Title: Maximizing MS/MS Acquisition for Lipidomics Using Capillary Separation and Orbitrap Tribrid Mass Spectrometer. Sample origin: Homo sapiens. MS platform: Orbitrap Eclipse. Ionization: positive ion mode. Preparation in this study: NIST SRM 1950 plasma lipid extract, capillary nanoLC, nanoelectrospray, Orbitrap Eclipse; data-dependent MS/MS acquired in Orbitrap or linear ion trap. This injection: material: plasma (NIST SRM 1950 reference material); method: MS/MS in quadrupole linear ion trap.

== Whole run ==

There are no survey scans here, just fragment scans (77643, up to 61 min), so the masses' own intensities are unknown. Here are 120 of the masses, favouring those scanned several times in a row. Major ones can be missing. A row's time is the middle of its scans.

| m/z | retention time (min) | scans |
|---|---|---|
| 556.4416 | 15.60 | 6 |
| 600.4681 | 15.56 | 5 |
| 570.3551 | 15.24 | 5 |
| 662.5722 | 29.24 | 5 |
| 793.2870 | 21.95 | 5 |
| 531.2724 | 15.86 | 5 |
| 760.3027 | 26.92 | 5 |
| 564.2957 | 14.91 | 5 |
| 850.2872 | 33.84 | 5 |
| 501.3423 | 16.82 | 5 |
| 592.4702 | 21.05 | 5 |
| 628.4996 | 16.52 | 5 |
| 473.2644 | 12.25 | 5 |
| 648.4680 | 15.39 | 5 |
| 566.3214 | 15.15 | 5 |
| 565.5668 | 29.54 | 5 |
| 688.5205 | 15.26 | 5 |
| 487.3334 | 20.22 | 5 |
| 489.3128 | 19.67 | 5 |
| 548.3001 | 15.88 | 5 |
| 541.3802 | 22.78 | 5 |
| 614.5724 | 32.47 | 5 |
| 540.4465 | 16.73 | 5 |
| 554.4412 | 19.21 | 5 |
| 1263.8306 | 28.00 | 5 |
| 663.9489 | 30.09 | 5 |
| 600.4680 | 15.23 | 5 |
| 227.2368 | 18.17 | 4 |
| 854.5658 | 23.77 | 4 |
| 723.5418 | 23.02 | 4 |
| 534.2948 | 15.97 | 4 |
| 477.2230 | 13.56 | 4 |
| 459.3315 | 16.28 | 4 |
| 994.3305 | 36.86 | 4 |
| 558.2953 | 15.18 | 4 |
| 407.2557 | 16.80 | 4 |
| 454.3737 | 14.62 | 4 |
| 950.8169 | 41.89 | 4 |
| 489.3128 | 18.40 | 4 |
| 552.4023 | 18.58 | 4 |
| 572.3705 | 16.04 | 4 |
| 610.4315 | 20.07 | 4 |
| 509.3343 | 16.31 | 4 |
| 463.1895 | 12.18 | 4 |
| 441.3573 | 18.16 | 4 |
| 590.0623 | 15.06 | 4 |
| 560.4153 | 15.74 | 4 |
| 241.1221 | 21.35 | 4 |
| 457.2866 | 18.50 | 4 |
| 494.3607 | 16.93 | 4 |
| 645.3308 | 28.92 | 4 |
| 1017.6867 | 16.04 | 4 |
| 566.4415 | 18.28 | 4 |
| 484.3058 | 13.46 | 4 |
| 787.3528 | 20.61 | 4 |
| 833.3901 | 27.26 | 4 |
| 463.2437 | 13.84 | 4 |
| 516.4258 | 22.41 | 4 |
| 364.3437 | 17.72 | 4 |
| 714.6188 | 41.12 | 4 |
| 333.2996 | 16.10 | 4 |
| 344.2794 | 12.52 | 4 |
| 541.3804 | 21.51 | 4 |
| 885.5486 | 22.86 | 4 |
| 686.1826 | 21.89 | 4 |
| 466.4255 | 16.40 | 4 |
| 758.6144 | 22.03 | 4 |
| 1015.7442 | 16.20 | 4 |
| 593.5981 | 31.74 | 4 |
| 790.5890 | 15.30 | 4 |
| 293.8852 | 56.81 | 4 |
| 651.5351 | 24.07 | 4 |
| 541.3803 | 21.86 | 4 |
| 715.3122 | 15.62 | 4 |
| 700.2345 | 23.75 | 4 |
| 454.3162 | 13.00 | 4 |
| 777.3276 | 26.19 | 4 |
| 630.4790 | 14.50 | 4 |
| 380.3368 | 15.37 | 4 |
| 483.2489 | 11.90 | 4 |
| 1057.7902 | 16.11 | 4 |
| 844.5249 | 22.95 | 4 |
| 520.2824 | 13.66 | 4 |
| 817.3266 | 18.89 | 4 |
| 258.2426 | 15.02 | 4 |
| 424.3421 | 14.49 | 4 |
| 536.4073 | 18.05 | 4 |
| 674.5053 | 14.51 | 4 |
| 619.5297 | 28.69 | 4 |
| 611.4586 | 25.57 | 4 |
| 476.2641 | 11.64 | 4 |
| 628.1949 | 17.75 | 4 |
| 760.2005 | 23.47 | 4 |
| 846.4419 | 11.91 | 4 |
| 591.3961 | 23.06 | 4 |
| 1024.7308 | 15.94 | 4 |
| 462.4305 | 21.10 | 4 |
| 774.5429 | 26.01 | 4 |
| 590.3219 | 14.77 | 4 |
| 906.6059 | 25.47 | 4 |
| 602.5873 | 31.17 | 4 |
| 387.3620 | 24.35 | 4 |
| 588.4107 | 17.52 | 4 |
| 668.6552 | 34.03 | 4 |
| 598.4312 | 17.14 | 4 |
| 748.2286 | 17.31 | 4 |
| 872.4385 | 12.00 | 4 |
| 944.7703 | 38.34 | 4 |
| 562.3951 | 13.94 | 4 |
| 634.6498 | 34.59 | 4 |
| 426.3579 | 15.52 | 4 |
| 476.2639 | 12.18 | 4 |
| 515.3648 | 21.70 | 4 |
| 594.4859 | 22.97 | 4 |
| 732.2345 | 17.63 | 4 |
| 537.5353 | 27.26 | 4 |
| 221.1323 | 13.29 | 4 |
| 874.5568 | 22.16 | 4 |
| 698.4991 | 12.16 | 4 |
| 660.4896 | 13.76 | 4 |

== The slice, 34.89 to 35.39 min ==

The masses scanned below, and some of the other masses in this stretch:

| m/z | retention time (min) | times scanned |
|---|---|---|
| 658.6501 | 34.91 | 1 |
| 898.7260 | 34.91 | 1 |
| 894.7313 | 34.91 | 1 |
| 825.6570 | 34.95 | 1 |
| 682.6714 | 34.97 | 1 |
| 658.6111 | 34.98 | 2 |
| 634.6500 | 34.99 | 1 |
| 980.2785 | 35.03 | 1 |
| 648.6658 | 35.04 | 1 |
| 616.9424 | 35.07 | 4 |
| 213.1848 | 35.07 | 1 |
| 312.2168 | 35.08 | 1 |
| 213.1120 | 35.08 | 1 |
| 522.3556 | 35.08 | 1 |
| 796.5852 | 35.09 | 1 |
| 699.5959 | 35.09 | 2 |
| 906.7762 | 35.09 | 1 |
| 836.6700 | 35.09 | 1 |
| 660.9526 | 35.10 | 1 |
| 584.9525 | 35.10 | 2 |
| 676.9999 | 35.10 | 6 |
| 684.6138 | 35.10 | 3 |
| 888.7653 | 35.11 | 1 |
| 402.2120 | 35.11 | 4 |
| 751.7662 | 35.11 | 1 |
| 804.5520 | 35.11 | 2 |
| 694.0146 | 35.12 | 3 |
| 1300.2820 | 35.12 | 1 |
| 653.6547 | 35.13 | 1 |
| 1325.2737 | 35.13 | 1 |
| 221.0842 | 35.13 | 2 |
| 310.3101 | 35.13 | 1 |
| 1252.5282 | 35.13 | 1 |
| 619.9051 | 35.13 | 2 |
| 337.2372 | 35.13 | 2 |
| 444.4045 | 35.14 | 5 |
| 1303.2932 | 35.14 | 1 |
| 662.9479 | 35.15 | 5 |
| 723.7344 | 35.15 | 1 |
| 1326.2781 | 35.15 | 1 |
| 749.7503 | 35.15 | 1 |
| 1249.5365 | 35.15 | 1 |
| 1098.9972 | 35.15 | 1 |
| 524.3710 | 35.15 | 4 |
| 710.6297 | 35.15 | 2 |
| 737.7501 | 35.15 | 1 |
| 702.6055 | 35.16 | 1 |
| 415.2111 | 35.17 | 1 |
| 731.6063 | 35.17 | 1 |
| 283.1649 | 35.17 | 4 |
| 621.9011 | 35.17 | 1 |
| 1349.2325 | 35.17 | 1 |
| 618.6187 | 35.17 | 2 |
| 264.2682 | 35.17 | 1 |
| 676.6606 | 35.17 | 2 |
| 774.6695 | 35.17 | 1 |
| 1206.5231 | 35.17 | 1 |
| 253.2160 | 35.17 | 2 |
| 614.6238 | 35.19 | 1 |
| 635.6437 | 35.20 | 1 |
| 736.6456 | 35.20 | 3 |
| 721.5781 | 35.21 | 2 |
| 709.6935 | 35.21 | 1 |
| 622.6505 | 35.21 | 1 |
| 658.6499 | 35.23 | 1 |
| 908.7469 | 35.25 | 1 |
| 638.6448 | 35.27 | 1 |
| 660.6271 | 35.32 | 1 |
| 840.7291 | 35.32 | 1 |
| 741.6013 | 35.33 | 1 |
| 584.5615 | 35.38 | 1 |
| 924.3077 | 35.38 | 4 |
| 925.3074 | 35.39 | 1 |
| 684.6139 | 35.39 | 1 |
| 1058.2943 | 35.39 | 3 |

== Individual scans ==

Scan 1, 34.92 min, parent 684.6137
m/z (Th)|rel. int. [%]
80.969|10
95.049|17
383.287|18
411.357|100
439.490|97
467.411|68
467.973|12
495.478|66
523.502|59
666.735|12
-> Tentative composition C41H82NO6+.

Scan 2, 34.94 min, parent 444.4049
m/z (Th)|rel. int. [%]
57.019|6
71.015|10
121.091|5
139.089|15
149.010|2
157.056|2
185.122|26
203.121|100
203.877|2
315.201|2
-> Tentative composition C26H54NO4+. Another ion of the same compound would help confirm this. Some main peaks are unassigned, so the spectrum may be mixed.

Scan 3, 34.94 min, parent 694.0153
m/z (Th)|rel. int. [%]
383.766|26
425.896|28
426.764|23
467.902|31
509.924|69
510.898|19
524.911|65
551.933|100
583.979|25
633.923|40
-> Likely inorganic or metal-containing ion. (p = 0.65)

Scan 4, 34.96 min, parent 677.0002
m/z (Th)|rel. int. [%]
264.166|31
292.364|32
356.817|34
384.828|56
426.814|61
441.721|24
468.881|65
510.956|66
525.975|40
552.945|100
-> Likely inorganic or metal-containing ion. (p = 0.65)

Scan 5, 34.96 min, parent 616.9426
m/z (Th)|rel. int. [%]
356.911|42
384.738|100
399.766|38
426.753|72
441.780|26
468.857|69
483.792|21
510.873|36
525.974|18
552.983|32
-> Likely inorganic or metal-containing ion. (p = 0.65)

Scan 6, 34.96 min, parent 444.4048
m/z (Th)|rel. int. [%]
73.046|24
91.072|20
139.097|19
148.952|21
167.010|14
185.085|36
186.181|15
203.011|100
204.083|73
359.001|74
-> Tentative composition C26H54NO4+. A better scan would help confirm this. Some main peaks are unassigned, so the spectrum may be mixed.

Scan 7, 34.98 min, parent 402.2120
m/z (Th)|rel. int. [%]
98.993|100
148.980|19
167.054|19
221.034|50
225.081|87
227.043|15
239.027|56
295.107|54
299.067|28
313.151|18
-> Likely siloxane background ion. A better scan would help confirm this. (p = 0.93)

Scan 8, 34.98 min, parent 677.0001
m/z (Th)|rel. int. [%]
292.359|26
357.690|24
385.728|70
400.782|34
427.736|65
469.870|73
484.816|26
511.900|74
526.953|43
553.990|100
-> Likely inorganic or metal-containing ion. (p = 0.65)

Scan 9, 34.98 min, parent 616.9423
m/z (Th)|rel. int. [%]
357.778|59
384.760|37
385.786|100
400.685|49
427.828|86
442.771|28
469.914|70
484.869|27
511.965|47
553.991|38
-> Likely inorganic or metal-containing ion. (p = 0.65)

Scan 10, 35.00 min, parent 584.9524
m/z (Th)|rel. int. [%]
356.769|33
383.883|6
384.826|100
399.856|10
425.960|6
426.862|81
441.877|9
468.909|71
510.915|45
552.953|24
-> Likely inorganic or metal-containing ion. (p = 0.65)

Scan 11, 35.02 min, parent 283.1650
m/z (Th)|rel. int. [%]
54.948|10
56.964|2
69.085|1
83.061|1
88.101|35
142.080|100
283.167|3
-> Tentative composition C14H23N2O4+. A better scan would help confirm this. Some main peaks are unassigned, so the spectrum may be mixed.

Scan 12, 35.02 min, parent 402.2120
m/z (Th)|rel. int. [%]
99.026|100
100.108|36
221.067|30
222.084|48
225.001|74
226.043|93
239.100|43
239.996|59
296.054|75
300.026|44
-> Likely siloxane background ion. A better scan would help confirm this. (p = 0.93)

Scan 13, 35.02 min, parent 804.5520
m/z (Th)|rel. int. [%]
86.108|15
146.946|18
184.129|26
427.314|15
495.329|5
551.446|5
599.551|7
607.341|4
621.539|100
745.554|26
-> C44H80NNaO8P+; most likely C44H80NO8P as [M+Na]+. No structure assigned. A better scan would help confirm this. (p = 0.90).
Peaks:
- m/z 621.539 C37H74NaO5+
- m/z 551.446 C37H59O3+

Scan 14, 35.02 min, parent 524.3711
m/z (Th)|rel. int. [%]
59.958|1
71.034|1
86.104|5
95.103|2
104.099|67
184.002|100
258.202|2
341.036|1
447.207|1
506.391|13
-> Composition C26H55NO7P+; not identified further.

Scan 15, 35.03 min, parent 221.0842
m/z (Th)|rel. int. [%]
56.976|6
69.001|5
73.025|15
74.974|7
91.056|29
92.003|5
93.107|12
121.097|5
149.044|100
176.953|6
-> No confident match or formula.

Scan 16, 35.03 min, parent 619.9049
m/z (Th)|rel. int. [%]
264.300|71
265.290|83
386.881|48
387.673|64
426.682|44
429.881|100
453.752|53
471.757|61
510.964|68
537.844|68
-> Likely inorganic or metal-containing ion. (p = 0.65)

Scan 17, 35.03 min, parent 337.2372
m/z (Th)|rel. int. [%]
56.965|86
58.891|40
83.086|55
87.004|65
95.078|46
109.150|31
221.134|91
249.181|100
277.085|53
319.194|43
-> Tentative composition C20H33O4+.

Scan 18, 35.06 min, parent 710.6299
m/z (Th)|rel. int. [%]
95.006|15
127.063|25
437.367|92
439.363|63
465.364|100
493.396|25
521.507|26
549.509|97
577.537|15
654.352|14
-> Tentative composition C43H84NO6+.

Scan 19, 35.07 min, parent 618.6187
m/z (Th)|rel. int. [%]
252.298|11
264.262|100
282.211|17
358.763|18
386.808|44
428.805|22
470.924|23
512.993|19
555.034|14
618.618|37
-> Tentative composition C41H80NO2+. Some main peaks are unassigned, so the spectrum may be mixed.

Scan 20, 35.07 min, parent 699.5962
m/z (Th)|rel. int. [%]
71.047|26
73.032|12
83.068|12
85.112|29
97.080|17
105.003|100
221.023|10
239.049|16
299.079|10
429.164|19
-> Tentative composition C42H83O5S+. A better scan would help confirm this. Some main peaks are unassigned, so the spectrum may be mixed.

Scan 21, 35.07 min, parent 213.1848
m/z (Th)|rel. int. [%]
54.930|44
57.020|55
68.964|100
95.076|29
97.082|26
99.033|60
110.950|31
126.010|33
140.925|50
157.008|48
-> Tentative composition C13H25O2+. Some main peaks are unassigned, so the spectrum may be mixed.

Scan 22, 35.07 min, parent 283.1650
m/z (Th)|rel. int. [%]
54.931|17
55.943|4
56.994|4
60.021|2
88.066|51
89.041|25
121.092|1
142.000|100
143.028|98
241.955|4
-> Tentative composition C14H23N2O4+. A better scan would help confirm this. Some main peaks are unassigned, so the spectrum may be mixed.

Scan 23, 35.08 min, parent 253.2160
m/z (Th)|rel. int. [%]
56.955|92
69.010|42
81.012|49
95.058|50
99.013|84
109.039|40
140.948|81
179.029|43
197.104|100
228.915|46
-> No confident match or formula.

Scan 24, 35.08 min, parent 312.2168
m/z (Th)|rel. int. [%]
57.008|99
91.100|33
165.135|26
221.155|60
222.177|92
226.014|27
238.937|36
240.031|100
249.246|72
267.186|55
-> Tentative composition C17H30NO4+. Some main peaks are unassigned, so the spectrum may be mixed.

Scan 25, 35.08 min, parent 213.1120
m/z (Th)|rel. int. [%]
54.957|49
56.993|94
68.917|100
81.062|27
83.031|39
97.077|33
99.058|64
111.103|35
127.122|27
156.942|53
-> Tentative composition C11H17O4+. The call may need more than this one scan. Some main peaks are unassigned, so the spectrum may be mixed.

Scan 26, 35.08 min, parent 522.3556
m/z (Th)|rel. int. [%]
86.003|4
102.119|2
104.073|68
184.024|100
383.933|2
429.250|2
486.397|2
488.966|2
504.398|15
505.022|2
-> Tentative composition C26H53NO7P+.

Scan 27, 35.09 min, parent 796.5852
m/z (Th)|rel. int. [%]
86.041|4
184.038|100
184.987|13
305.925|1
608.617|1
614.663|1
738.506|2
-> C45H83NO8P+; most likely C45H82NO8P as [M+H]+. No structure assigned. (p = 0.74).
Peaks:
- m/z 184.987 C6H4NO4P+•
- m/z 184.038 C11H6NO2+

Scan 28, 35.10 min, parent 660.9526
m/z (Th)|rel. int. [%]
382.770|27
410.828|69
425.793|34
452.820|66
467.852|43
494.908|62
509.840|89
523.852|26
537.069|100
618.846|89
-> Likely inorganic or metal-containing ion. (p = 0.65)

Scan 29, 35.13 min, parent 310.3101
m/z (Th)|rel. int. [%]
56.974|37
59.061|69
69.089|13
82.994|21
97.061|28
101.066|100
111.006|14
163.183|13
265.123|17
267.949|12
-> No confident match or formula.

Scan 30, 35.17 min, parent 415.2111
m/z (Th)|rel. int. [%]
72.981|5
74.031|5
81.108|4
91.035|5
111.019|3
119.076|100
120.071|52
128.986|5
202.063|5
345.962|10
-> Tentative composition C24H31O6+. Another ion of the same compound would help confirm this. Some main peaks are unassigned, so the spectrum may be mixed.

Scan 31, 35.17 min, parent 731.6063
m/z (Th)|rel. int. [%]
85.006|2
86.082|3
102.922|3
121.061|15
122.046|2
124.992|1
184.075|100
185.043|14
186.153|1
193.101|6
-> Composition C41H84N2O6P+; not identified further. (p = 1.00).
Peaks:
- m/z 193.101 C15H13+
- m/z 184.075 C12H10NO+
- m/z 121.061 C3H9N2O3+

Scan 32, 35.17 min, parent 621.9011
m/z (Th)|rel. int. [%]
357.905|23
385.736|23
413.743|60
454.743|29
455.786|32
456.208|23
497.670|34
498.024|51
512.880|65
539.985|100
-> Likely inorganic or metal-containing ion. (p = 0.65)

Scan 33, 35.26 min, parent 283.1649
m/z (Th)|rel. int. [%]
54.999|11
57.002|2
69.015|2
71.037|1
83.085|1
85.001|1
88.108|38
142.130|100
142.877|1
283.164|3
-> Tentative composition C14H23N2O4+. A better scan would help confirm this. Some main peaks are unassigned, so the spectrum may be mixed.

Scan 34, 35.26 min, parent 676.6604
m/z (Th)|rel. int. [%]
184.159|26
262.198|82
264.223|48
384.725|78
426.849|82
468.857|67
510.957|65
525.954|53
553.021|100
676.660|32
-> Tentative composition C44H86NO3+. A better scan would help confirm this. Some main peaks are unassigned, so the spectrum may be mixed.

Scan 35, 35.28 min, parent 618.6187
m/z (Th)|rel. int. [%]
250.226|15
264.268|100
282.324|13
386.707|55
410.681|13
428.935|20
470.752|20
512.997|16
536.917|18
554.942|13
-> Level 3: Cer 18:1;O2/23:0 | C41H81NO3 | [M+H-H2O]+. Double-bond positions are not determined.
Peaks:
- m/z 264.268 C18H34N+

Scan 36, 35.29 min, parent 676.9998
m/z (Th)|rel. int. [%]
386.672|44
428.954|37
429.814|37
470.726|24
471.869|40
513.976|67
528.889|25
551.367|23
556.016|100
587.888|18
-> Likely inorganic or metal-containing ion. A better scan would help confirm this. (p = 0.78)

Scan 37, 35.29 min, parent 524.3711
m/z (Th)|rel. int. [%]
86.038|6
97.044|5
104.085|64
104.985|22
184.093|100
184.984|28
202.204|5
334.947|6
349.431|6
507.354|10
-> Composition C26H55NO7P+; not identified further. A better scan would help confirm this.

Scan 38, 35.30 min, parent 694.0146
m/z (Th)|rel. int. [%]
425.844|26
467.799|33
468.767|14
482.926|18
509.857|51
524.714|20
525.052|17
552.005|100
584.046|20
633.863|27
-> Likely inorganic or metal-containing ion. (p = 0.65)

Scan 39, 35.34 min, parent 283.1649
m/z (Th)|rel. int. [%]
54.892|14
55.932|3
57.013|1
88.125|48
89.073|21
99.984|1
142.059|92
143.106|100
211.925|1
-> Tentative composition C14H23N2O4+. A better scan would help confirm this. Some main peaks are unassigned, so the spectrum may be mixed.

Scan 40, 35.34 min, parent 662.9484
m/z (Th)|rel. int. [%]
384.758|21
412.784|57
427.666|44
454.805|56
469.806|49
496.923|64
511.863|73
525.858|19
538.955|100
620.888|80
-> Likely inorganic or metal-containing ion. (p = 0.65)

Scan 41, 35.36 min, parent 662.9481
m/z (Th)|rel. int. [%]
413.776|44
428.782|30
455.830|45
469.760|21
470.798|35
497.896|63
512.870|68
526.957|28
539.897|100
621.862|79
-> Likely inorganic or metal-containing ion. (p = 0.65)

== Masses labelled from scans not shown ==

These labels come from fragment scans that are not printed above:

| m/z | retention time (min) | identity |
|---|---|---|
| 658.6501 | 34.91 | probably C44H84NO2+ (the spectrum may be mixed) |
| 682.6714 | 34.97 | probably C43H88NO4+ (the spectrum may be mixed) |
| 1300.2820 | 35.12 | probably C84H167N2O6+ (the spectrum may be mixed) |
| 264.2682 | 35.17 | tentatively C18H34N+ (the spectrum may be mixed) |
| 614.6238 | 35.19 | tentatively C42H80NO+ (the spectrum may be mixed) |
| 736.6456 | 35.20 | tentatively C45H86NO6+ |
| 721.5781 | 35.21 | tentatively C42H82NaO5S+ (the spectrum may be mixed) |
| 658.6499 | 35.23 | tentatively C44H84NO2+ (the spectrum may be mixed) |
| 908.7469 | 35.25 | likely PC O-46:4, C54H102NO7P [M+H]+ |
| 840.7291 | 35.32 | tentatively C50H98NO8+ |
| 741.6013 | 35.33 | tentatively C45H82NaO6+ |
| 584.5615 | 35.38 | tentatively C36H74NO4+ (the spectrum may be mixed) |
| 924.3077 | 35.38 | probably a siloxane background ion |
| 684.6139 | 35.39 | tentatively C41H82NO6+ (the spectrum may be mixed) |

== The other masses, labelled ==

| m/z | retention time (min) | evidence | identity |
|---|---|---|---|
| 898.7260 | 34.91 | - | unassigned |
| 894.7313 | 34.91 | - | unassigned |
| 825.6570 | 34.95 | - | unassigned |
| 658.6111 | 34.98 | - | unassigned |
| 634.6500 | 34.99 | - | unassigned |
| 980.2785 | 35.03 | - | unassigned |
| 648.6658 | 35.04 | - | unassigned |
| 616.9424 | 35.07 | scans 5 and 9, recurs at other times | probably an inorganic or metal-containing ion (perhaps background, or a peak's tail) |
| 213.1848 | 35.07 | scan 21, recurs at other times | tentatively C13H25O2+ (the spectrum may be mixed) (perhaps background, or a peak's tail) |
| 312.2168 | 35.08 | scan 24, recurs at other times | tentatively C17H30NO4+ (the spectrum may be mixed) (perhaps background, or a peak's tail) |
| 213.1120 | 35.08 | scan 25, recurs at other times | tentatively C11H17O4+ (the spectrum may be mixed) (perhaps background, or a peak's tail) |
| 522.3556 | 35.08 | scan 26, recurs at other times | tentatively C26H53NO7P+ (perhaps background, or a peak's tail) |
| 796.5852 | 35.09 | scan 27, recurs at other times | probably C45H82NO8P [M+H]+ (perhaps background, or a peak's tail) |
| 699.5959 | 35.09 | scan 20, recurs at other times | tentatively C42H83O5S+ (the spectrum may be mixed) (perhaps background, or a peak's tail) |
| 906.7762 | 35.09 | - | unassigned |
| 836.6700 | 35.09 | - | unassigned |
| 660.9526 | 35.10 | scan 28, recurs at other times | probably an inorganic or metal-containing ion (perhaps background, or a peak's tail) |
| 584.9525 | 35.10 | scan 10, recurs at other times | probably an inorganic or metal-containing ion (perhaps background, or a peak's tail) |
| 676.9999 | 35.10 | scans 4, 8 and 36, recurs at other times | probably an inorganic or metal-containing ion (perhaps background, or a peak's tail) |
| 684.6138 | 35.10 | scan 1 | tentatively C41H82NO6+ |
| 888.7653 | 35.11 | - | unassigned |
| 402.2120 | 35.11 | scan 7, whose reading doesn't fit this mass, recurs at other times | unassigned (perhaps background, or a peak's tail) |
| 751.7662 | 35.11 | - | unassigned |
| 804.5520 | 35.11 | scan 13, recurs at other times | probably C44H80NO8P [M+Na]+ (perhaps background, or a peak's tail) |
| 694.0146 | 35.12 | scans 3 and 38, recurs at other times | probably an inorganic or metal-containing ion (perhaps background, or a peak's tail) |
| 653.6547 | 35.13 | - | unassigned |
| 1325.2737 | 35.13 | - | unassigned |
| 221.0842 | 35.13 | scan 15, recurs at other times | unassigned (perhaps background, or a peak's tail) |
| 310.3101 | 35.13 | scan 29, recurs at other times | unassigned (perhaps background, or a peak's tail) |
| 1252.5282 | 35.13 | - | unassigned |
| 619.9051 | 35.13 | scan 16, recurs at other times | probably an inorganic or metal-containing ion (perhaps background, or a peak's tail) |
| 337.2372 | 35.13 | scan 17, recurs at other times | tentatively C20H33O4+ (perhaps background, or a peak's tail) |
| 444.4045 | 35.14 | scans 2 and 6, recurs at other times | tentatively C26H54NO4+ (the spectrum may be mixed) (perhaps background, or a peak's tail) |
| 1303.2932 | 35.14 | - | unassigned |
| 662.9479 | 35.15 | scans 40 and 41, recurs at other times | probably an inorganic or metal-containing ion (perhaps background, or a peak's tail) |
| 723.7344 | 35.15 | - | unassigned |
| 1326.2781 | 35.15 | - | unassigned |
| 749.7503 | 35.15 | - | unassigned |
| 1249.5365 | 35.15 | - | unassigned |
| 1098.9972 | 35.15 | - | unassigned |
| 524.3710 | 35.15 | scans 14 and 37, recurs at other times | probably C26H55NO7P+ (perhaps background, or a peak's tail) |
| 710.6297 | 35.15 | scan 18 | tentatively C43H84NO6+ |
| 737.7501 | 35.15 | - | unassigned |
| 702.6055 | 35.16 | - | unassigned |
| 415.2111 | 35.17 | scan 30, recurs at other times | tentatively C24H31O6+ (the spectrum may be mixed) (perhaps background, or a peak's tail) |
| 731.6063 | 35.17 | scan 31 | C41H84N2O6P+ |
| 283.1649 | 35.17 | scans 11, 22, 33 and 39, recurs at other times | tentatively C14H23N2O4+ (the spectrum may be mixed) (perhaps background, or a peak's tail) |
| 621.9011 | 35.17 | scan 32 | probably an inorganic or metal-containing ion |
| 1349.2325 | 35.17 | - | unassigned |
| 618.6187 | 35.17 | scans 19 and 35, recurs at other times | Cer 18:1;O2/23:0, C41H81NO3 [M+H-H2O]+ (perhaps background, or a peak's tail) |
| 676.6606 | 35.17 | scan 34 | tentatively C44H86NO3+ (the spectrum may be mixed) |
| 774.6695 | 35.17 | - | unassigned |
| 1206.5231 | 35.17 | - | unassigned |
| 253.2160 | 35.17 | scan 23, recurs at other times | unassigned (perhaps background, or a peak's tail) |
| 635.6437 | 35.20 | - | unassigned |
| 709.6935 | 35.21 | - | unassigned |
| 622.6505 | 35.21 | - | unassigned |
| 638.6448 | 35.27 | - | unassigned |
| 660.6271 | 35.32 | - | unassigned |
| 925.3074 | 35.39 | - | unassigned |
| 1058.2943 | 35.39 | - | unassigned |